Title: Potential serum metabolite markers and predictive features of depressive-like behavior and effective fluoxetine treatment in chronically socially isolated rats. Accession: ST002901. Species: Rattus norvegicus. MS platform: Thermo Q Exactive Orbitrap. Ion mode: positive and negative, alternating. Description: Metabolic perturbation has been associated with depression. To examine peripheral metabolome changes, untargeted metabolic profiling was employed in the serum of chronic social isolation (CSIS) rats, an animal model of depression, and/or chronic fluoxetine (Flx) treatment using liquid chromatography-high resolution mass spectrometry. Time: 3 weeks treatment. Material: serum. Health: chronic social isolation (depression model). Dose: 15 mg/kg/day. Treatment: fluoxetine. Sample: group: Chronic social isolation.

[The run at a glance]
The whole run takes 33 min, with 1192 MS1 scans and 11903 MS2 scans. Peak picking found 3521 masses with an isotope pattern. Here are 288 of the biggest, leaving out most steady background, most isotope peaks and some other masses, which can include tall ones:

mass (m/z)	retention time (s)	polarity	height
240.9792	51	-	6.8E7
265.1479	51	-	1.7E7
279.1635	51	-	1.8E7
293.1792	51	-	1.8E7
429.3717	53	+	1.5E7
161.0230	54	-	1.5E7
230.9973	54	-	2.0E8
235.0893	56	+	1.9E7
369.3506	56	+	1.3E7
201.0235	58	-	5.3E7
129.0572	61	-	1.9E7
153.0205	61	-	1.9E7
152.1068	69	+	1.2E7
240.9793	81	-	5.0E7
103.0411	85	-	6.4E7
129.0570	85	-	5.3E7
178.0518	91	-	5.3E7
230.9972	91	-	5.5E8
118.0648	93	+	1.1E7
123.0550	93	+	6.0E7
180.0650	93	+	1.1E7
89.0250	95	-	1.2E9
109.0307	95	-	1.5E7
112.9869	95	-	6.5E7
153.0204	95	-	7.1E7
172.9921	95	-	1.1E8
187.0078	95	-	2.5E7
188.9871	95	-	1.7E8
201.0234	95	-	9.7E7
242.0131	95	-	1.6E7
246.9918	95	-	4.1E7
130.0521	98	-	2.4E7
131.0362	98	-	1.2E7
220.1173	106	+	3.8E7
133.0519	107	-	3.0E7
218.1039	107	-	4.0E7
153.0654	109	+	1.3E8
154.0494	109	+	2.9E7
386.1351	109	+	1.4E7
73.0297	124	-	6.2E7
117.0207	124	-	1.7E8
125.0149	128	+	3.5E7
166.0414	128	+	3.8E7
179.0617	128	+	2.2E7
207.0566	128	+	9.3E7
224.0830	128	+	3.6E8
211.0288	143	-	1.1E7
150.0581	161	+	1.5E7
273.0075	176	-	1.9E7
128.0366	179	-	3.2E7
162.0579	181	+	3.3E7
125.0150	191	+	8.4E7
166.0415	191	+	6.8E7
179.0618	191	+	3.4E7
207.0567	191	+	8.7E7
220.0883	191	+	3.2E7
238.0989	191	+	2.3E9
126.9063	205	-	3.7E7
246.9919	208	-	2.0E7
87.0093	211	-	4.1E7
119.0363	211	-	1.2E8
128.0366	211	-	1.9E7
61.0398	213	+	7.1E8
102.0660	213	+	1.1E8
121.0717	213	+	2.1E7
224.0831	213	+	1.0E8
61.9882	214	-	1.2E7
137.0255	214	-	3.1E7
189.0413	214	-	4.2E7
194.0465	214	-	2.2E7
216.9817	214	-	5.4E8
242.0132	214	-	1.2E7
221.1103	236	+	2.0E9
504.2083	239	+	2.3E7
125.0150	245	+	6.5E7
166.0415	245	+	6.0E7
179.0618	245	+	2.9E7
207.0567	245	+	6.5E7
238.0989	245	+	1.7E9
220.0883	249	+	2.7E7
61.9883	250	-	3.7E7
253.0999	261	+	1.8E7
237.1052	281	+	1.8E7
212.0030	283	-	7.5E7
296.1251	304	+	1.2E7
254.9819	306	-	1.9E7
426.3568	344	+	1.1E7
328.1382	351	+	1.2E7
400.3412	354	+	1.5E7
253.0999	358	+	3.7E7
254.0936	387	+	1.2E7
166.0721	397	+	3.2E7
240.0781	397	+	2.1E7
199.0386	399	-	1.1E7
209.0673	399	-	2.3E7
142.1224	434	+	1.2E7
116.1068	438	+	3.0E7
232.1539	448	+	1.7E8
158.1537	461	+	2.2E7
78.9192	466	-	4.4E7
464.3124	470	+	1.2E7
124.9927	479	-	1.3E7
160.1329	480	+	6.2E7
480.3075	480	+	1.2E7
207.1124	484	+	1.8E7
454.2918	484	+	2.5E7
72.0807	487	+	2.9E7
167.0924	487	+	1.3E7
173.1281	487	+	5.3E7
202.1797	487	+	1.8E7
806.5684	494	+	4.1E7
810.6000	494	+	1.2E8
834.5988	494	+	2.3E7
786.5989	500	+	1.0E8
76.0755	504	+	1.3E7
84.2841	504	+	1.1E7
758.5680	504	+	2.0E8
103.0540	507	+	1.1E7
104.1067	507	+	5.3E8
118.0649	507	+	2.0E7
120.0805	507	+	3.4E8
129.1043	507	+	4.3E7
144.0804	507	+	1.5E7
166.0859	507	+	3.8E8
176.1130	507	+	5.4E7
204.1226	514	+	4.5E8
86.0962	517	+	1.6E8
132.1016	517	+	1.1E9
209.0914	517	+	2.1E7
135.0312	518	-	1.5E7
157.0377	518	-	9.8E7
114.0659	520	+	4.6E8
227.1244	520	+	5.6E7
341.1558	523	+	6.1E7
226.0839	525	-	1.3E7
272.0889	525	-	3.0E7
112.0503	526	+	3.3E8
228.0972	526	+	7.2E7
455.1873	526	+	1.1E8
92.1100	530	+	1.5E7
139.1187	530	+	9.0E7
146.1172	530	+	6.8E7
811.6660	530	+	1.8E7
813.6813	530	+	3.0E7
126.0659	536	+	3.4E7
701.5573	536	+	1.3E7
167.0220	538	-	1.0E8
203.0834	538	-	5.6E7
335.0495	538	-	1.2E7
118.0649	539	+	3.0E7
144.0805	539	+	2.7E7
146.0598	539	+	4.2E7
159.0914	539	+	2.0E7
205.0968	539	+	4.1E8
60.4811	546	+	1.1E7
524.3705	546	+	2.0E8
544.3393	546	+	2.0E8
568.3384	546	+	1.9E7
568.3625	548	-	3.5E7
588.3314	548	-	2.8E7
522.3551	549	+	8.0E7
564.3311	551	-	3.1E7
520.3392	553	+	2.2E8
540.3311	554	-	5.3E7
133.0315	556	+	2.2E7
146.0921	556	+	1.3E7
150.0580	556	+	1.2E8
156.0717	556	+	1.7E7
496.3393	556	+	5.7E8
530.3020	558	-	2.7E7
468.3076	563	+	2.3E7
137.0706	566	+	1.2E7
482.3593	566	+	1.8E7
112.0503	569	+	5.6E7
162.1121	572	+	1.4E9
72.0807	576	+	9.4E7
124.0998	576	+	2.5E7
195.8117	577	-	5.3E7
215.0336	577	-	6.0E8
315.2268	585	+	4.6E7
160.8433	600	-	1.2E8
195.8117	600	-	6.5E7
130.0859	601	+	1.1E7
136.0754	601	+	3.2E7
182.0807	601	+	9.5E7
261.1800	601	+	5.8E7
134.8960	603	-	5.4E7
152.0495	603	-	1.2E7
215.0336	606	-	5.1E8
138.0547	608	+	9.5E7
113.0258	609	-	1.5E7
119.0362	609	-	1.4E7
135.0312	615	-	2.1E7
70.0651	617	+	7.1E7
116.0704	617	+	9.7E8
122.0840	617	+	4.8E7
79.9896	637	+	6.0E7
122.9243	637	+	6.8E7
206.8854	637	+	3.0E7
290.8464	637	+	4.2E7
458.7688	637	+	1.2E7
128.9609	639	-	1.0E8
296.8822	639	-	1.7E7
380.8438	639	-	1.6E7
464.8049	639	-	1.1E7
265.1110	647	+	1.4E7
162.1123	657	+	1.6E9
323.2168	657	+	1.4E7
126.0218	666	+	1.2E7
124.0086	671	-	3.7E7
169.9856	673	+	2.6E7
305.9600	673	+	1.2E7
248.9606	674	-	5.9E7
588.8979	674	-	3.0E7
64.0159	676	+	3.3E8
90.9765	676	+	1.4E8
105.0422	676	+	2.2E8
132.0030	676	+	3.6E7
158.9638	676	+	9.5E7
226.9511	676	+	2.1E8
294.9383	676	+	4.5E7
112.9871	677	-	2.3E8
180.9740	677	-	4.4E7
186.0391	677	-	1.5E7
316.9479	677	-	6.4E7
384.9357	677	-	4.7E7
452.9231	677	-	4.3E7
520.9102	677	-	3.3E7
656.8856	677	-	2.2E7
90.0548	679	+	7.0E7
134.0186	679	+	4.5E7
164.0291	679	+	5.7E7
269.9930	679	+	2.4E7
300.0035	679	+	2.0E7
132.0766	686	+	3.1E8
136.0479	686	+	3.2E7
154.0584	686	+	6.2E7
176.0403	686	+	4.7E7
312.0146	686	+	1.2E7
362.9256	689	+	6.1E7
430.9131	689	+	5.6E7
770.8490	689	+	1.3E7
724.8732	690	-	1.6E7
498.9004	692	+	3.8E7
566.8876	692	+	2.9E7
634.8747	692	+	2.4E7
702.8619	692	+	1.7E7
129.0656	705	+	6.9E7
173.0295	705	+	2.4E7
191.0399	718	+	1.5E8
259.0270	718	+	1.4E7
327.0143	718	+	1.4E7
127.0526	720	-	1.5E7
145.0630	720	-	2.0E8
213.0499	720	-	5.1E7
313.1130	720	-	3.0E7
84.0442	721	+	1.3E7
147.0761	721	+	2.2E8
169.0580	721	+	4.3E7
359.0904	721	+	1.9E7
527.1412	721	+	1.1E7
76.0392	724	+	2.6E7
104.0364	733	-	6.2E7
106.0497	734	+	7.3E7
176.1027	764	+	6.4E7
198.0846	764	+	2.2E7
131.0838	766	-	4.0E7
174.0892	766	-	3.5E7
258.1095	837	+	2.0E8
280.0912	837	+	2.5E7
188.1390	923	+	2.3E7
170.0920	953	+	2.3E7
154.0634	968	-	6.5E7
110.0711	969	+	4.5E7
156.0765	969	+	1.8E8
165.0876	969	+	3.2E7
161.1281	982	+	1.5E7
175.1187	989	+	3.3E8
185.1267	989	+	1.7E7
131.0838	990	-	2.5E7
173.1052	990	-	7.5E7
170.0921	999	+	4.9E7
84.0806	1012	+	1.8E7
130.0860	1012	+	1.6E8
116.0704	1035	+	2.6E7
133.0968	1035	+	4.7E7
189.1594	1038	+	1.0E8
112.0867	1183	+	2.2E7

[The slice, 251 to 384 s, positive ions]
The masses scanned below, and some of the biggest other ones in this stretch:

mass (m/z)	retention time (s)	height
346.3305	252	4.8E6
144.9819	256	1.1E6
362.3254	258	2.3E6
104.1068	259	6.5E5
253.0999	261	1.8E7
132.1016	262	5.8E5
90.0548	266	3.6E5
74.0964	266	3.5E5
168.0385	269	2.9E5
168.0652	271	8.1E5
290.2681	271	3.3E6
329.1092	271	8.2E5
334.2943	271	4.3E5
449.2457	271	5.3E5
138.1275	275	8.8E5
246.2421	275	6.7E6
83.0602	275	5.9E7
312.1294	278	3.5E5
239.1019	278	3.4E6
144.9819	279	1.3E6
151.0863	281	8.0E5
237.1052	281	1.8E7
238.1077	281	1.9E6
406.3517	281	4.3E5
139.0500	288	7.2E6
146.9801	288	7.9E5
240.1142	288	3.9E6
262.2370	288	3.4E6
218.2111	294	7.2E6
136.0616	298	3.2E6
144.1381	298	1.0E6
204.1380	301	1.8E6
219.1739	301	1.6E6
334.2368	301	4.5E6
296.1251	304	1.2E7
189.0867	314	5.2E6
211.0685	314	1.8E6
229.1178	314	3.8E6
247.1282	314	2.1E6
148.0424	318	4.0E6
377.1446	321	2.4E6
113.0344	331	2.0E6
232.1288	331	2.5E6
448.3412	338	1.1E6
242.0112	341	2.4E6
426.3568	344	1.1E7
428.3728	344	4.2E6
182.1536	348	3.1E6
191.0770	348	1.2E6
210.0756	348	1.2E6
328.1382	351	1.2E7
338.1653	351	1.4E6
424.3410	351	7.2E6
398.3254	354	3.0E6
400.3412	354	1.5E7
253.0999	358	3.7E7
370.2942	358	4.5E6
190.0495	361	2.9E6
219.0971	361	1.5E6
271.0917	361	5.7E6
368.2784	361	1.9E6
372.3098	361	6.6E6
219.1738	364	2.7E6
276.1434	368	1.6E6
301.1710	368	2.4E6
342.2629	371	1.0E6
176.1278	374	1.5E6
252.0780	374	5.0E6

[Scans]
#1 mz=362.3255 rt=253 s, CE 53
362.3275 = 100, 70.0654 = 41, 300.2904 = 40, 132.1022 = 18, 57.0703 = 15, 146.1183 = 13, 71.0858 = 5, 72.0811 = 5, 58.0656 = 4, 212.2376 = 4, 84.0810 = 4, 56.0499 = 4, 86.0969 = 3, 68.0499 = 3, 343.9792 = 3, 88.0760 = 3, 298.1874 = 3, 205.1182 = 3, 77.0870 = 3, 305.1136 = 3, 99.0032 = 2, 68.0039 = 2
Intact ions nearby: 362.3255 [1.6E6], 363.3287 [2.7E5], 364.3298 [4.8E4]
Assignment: [M+H]+ of C20H43NO4; a weak lead is CCCCCCCCCCCCN(CCOCCO)CCOCCO or something close to it. Class: Organonitrogen compounds.
Fragment ions:
  56.0499 = C3H6N+
  57.0703 = C4H9+
  58.0656 = C3H8N+
  68.0499 = C4H6N+
  70.0654 = C4H8N+
  71.0858 = C5H11+
  72.0811 = C4H10N+
  84.0810 = C5H10N+
  86.0969 = C5H12N+
  88.0760 = C4H10NO+
  132.1022 = C6H14NO2+
  146.1183 = C7H16NO2+
  212.2376 = C14H30N+ (C6H14O4 lost)
  300.2904 = C18H38NO2+ (C2H6O2 lost)
  362.3275 = C20H44NO4+ precursor

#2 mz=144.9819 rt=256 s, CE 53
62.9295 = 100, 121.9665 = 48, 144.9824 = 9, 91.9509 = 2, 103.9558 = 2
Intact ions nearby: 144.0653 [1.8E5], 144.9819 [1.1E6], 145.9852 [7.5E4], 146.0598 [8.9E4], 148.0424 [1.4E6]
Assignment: Reads as inorganic or metal-containing ion.

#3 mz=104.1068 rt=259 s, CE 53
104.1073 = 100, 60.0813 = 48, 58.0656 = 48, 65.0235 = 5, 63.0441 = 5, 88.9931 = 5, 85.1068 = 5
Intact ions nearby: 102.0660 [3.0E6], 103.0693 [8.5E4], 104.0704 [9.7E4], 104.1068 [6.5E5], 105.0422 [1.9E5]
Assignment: Likely Choline, C[N+](C)(C)CCO (C5H14NO, [M]+). Class: Organonitrogen compounds.
Fragment ions:
  58.0656 = C3H8N+ dimethyliminium
  60.0813 = C3H10N+ protonated trimethylamine
  104.1073 = C5H14NO+ precursor
Structure candidates for C5H14NO [M]+, most likely first:
  Choline, C[N+](C)(C)CCO: 88%
  something else: 12%

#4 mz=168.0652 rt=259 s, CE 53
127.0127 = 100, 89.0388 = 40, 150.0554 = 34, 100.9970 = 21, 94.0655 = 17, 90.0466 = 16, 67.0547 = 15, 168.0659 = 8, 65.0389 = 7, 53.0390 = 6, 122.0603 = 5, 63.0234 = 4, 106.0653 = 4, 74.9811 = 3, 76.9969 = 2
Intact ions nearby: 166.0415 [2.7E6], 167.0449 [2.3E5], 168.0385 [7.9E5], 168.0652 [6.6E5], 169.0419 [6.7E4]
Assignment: Likely Pyridoxal, Cc1ncc(CO)c(C=O)c1O (C8H9NO3, [M+H]+). Class: Pyridines and derivatives. The spectrum may be mixed.
Fragment ions:
  53.0390 = C4H5+ (C4H5NO3 lost)
  63.0234 = C5H3+ (C3H7NO3 lost)
  65.0389 = C5H5+ (C3H5NO3 lost)
  67.0547 = C5H7+ (C3H3NO3 lost)
  89.0388 = C7H5+ (CH5NO3 lost)
  90.0466 = C7H6+•
  94.0655 = C6H8N+ (C2H2O3 lost)
  106.0653 = C7H8N+ (CH2O3 lost)
  122.0603 = C7H8NO+ (CH2O2 lost)
  150.0554 = C8H8NO2+ (H2O lost)
  168.0659 = C8H10NO3+ precursor
Structure candidates for C8H9NO3 [M+H]+, most likely first:
  Pyridoxal, Cc1ncc(CO)c(C=O)c1O: 74%
  something else: 26%

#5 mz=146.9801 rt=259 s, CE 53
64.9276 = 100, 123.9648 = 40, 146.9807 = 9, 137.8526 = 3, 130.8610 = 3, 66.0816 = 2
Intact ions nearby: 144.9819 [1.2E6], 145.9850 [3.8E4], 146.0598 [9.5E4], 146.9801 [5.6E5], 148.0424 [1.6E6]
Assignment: Reads as inorganic or metal-containing ion.

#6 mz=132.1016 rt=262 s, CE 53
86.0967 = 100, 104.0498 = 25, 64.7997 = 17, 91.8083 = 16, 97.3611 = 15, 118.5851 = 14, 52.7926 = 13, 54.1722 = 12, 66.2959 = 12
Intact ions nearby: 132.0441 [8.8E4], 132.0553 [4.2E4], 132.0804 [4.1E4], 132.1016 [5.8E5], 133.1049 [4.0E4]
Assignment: The ion is C6H14NO2+. A better scan would help confirm this.

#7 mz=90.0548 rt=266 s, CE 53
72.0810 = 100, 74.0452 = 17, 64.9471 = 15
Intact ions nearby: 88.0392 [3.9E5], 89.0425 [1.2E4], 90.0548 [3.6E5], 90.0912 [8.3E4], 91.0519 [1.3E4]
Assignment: The ion is C3H8NO2+. Much of the strong signal is not assigned to this ion.

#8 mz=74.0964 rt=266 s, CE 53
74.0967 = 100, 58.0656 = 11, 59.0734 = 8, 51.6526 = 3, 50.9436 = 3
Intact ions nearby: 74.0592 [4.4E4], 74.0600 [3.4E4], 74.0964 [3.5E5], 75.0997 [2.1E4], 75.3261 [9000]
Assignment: C4H12N+; most likely C4H11N as [M+H]+. No structure assigned. Class: Organonitrogen compounds.
Fragment ions:
  58.0656 = C3H8N+ (CH4 lost)
  74.0967 = C4H12N+ precursor

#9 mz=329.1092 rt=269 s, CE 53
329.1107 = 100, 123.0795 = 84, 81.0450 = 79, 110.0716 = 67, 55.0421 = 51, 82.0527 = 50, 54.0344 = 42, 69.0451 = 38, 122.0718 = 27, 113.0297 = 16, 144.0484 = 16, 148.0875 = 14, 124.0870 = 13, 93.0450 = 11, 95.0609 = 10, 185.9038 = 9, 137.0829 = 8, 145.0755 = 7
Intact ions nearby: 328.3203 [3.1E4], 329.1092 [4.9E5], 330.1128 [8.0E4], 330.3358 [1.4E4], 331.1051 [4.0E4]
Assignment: Ranked ion formulas (unconfirmed): C13H21N4O2S2+ 0.54; C12H17N4O7+ 0.10. If right, neutral C13H20N4O2S2, [M+H]+. Assuming C13H21N4O2S2+: fragment formulas: 148.0875 C8H10N3+, 144.0484 C6H10NOS+, 137.0829 C6H9N4+, 124.0870 C6H10N3+, 122.0718 C6H8N3+, 110.0716 C5H8N3+, 95.0609 C5H7N2+, 93.0450 C5H5N2+, 81.0450 C4H5N2+, 69.0451 C3H5N2+, 54.0344 C3H4N+. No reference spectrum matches.

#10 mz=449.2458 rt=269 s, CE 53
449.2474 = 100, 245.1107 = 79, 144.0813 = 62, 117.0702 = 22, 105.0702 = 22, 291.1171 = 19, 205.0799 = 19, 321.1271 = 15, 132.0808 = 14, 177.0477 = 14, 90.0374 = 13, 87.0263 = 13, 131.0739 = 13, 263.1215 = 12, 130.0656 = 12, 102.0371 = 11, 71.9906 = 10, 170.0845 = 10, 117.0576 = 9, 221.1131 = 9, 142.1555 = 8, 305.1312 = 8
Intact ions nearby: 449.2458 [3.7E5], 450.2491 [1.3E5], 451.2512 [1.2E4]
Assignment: Ranked ion formulas (unconfirmed): C24H37N2O4S+ 0.76. Assuming C24H37N2O4S+: assigned product ions: 321.1271 C16H21N2O3S+, 291.1171 C15H19N2O2S+, 263.1215 C14H19N2OS+, 245.1107 C14H17N2S+, 205.0799 C11H13N2S+, 177.0477 C9H9N2S+, 144.0813 C10H10N+, 132.0808 C9H10N+, 130.0656 C9H8N+, 117.0702 C9H9+, 105.0702 C8H9+, 102.0371 C4H8NS+, 90.0374 C3H8NS+, 87.0263 C4H7S+, 71.9906 C2H2NS+. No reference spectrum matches.

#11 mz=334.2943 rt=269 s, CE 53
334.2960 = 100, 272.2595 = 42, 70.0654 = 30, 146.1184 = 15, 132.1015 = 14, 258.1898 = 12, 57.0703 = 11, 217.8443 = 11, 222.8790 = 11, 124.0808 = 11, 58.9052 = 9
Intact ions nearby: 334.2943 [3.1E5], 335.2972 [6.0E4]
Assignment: [M+H]+ of C18H39NO4; a weak lead is 2-[2-[decyl-[2-(2-hydroxyethoxy)ethyl]amino]ethoxy]ethanol, CCCCCCCCCCN(CCOCCO)CCOCCO or something close to it.
Fragment ions:
  57.0703 = C4H9+
  70.0654 = C4H8N+
  132.1015 = C6H14NO2+
  146.1184 = C7H16NO2+ (C11H24O2 lost)
  272.2595 = C16H34NO2+ (C2H6O2 lost)
  334.2960 = C18H40NO4+ precursor

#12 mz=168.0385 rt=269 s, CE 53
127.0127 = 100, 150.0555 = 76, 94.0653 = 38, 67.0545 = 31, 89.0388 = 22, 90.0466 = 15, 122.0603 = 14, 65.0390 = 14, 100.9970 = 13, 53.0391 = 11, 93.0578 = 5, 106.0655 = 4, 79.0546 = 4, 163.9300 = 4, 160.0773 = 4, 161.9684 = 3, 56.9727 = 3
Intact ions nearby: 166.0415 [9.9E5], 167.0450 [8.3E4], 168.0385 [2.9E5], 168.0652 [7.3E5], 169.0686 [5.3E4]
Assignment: The ion is C9H9ClN+. What was isolated is the M+2 isotope of that ion. The spectrum may be mixed.

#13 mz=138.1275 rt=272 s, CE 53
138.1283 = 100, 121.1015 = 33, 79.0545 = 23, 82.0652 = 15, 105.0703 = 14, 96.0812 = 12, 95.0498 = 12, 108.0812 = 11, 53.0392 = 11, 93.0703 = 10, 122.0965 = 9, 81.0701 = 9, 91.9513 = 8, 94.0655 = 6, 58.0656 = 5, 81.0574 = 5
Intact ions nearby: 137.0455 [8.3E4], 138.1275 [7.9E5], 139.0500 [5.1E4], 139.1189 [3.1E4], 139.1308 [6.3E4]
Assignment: The ion is C9H16N+.
Fragment ions:
  53.0392 = C4H5+ (C5H11N lost)
  58.0656 = C3H8N+ (C6H8 lost)
  79.0545 = C6H7+ (C3H9N lost)
  81.0701 = C6H9+ (C3H7N lost)
  82.0652 = C5H8N+ (C4H8 lost)
  93.0703 = C7H9+ (C2H7N lost)
  94.0655 = C6H8N+ (C3H8 lost)
  96.0812 = C6H10N+ (C3H6 lost)
  108.0812 = C7H10N+ (C2H6 lost)
  121.1015 = C9H13+ (NH3 lost)
  122.0965 = C8H12N+ (CH4 lost)
  138.1283 = C9H16N+ precursor

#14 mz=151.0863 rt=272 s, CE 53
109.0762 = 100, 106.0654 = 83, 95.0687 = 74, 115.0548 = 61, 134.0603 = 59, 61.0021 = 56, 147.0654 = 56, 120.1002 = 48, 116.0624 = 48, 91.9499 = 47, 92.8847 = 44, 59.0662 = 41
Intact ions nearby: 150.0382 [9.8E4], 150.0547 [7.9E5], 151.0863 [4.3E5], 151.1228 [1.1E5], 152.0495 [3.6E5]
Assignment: Best ion formula, uncertain: C8H11N2O+.

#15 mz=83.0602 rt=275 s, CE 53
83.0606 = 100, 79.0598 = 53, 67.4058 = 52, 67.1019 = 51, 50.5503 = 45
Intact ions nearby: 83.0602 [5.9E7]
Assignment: The ion is C4H7N2+. A better scan would help confirm this. Much of the strong signal is not assigned to this ion.

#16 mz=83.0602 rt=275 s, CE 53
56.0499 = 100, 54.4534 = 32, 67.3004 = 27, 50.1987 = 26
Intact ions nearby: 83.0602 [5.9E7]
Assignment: C4H7N2+; most likely C4H6N2 as [M+H]+. No structure assigned. A better scan would help confirm this.
Fragment ions:
  56.0499 = C3H6N+ (HCN lost)
Structure candidates for C4H6N2 [M+H]+, most likely first:
  Fomepizole, Cc1cn[nH]c1: 34%
  4-methylimidazole, Cc1cnc[nH]1: 6%
  something else: 60%

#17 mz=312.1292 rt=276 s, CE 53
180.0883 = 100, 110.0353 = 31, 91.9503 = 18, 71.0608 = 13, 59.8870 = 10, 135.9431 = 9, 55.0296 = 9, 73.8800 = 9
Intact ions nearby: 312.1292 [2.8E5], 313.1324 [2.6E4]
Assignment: [M+H]+ of C12H17N5O5; a weak lead is N2,N2-Dimethylguanosine, CN(C)c1nc2c(ncn2C2OC(CO)C(O)C2O)c(=O)[nH]1 or something close to it. Class: Purine nucleosides.
Fragment ions:
  55.0296 = C2H3N2+
  71.0608 = C3H7N2+
  110.0353 = C4H4N3O+
  180.0883 = C7H10N5O+ (C5H8O4 lost)
Structure candidates for C12H17N5O5 [M+H]+, most likely first:
  N2,N2-Dimethylguanosine, CN(C)c1nc2c(ncn2C2OC(CO)C(O)C2O)c(=O)[nH]1: 50%
  something else: 50%

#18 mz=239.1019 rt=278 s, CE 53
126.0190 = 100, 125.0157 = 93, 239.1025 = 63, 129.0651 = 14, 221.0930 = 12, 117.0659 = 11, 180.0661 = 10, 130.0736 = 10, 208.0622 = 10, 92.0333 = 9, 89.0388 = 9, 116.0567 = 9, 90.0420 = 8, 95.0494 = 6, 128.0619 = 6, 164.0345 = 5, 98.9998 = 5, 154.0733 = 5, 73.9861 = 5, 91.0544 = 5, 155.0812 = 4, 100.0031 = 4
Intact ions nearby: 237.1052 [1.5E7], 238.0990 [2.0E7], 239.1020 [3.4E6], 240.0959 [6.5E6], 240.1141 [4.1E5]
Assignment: The ion is C13H17ClNO+. What was isolated is the M+1 isotope of that ion.

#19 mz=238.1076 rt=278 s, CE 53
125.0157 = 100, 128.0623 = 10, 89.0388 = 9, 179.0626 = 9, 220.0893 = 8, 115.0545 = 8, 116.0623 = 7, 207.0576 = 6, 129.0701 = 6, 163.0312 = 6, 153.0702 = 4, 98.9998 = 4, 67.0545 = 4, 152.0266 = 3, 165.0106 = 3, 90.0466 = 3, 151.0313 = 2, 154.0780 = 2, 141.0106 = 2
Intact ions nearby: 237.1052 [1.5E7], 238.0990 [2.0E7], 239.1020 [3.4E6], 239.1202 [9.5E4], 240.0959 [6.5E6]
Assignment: Formula: undetermined. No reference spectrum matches. The spectrum may be mixed.

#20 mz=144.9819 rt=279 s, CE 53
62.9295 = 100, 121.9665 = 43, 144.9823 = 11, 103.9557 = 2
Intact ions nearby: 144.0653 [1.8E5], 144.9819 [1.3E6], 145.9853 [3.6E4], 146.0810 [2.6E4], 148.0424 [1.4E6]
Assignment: Reads as inorganic or metal-containing ion.

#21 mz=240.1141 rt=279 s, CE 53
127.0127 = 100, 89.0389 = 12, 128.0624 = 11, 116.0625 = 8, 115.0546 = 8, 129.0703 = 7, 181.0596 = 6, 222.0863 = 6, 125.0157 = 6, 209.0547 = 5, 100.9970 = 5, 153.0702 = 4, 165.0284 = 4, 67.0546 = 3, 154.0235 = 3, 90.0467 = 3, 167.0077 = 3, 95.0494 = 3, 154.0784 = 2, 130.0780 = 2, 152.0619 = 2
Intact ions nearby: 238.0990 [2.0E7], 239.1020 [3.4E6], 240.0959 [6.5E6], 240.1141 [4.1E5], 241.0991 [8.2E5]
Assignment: Formula: undetermined. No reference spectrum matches. The spectrum may be mixed.

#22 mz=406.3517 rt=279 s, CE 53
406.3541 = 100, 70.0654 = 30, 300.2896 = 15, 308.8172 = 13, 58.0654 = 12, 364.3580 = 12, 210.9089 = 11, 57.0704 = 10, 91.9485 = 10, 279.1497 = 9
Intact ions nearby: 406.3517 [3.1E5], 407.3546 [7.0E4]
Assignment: Best ion formula, uncertain: C22H48NO5+. A better scan would help confirm this.
Fragment ions:
  57.0704 = C4H9+
  58.0654 = C3H8N+
  70.0654 = C4H8N+
  300.2896 = C18H38NO2+ (C4H10O3 lost)
  406.3541 = C22H48NO5+ precursor
Structure candidates for C22H47NO5 [M+H]+, most likely first:
  CCCCCCCCCCCCN(CCOCCO)CCOCCOCCO: 30%
  something else: 70%

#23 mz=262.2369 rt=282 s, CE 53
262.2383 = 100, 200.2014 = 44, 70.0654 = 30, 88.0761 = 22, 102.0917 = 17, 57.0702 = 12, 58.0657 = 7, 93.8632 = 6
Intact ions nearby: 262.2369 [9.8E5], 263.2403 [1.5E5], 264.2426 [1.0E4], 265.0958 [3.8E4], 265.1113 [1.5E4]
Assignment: The ion is C14H32NO3+. Class: Organonitrogen compounds.
Fragment ions:
  57.0702 = C4H9+
  58.0657 = C3H8N+
  70.0654 = C4H8N+
  88.0761 = C4H10NO+ (C10H22O2 lost)
  102.0917 = C5H12NO+ (C9H20O2 lost)
  200.2014 = C12H26NO+ (C2H6O2 lost)
  262.2383 = C14H32NO3+ precursor

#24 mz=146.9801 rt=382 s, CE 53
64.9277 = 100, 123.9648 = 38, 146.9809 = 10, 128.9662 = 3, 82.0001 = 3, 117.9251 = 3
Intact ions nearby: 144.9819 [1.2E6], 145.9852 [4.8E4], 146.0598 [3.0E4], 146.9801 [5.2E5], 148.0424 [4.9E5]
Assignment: Reads as inorganic or metal-containing ion.

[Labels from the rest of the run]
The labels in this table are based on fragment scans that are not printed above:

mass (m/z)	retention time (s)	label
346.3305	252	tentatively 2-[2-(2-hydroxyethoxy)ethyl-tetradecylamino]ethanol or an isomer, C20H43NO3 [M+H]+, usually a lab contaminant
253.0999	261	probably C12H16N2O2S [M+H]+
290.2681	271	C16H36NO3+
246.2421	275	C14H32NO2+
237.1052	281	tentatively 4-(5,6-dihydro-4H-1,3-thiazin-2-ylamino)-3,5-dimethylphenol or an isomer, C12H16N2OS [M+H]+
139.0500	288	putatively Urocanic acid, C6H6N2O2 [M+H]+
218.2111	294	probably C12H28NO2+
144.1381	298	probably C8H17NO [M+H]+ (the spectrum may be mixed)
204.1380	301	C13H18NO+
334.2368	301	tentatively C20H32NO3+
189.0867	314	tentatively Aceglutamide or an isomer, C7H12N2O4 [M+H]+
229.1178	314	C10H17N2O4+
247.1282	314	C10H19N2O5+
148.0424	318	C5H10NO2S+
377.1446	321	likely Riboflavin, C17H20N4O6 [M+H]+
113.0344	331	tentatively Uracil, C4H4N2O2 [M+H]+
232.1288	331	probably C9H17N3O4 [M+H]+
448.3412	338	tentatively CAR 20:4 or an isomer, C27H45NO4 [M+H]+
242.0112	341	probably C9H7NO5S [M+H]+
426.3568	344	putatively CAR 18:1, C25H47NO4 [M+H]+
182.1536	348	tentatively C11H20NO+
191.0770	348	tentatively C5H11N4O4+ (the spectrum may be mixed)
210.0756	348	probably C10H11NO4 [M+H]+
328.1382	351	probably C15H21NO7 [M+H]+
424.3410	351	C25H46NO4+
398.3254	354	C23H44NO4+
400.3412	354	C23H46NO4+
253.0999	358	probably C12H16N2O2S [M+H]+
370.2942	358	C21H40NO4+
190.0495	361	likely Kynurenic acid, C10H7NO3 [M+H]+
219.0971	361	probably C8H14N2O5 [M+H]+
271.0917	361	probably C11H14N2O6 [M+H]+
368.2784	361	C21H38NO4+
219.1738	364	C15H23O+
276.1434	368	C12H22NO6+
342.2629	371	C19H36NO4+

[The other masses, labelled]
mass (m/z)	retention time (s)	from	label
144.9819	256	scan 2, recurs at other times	probably an inorganic or metal-containing ion (perhaps background, or a peak's tail)
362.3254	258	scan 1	tentatively CCCCCCCCCCCCN(CCOCCO)CCOCCO or an isomer, C20H43NO4 [M+H]+, usually a lab contaminant
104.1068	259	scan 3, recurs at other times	likely Choline, C5H14NO [M]+ (perhaps background, or a peak's tail)
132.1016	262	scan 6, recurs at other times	probably C6H14NO2+ (perhaps background, or a peak's tail)
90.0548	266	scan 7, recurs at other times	probably C3H8NO2+ (the spectrum may be mixed) (perhaps background, or a peak's tail)
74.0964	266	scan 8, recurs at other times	probably C4H11N [M+H]+ (perhaps background, or a peak's tail)
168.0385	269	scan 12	perhaps an isotope peak of C9H9ClN+
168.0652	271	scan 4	likely Pyridoxal, C8H9NO3 [M+H]+ (the spectrum may be mixed)
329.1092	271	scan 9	unknown
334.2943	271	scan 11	tentatively 2-[2-[decyl-[2-(2-hydroxyethoxy)ethyl]amino]ethoxy]ethanol or an isomer, C18H39NO4 [M+H]+, usually a lab contaminant
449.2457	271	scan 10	unknown
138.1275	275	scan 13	C9H16N+
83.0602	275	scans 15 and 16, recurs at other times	probably C4H6N2 [M+H]+ (perhaps background, or a peak's tail)
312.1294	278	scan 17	tentatively N2,N2-Dimethylguanosine or an isomer, C12H17N5O5 [M+H]+
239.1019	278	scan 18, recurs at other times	perhaps an isotope peak of C13H17ClNO+ (perhaps background, or a peak's tail)
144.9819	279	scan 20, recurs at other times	probably an inorganic or metal-containing ion (perhaps background, or a peak's tail)
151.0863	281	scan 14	tentatively C8H11N2O+
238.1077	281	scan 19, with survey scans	probably an isotope peak of 237.1052
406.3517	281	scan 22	tentatively C22H48NO5+
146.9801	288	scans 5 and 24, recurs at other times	probably an inorganic or metal-containing ion (perhaps background, or a peak's tail)
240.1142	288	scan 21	unknown
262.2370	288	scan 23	C14H32NO3+
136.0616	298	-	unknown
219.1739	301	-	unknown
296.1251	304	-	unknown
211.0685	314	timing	probably [M+Na]+ of the molecule that gives 189.0867 (tentatively Aceglutamide or an isomer)
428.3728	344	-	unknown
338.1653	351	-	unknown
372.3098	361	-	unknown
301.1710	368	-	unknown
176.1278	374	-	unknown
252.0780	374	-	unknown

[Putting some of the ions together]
- At 314 s, 2 masses probably come from one molecule, tentatively Aceglutamide or an isomer (C7H12N2O4): 189.0867 [M+H]+ and 211.0685 [M+Na]+.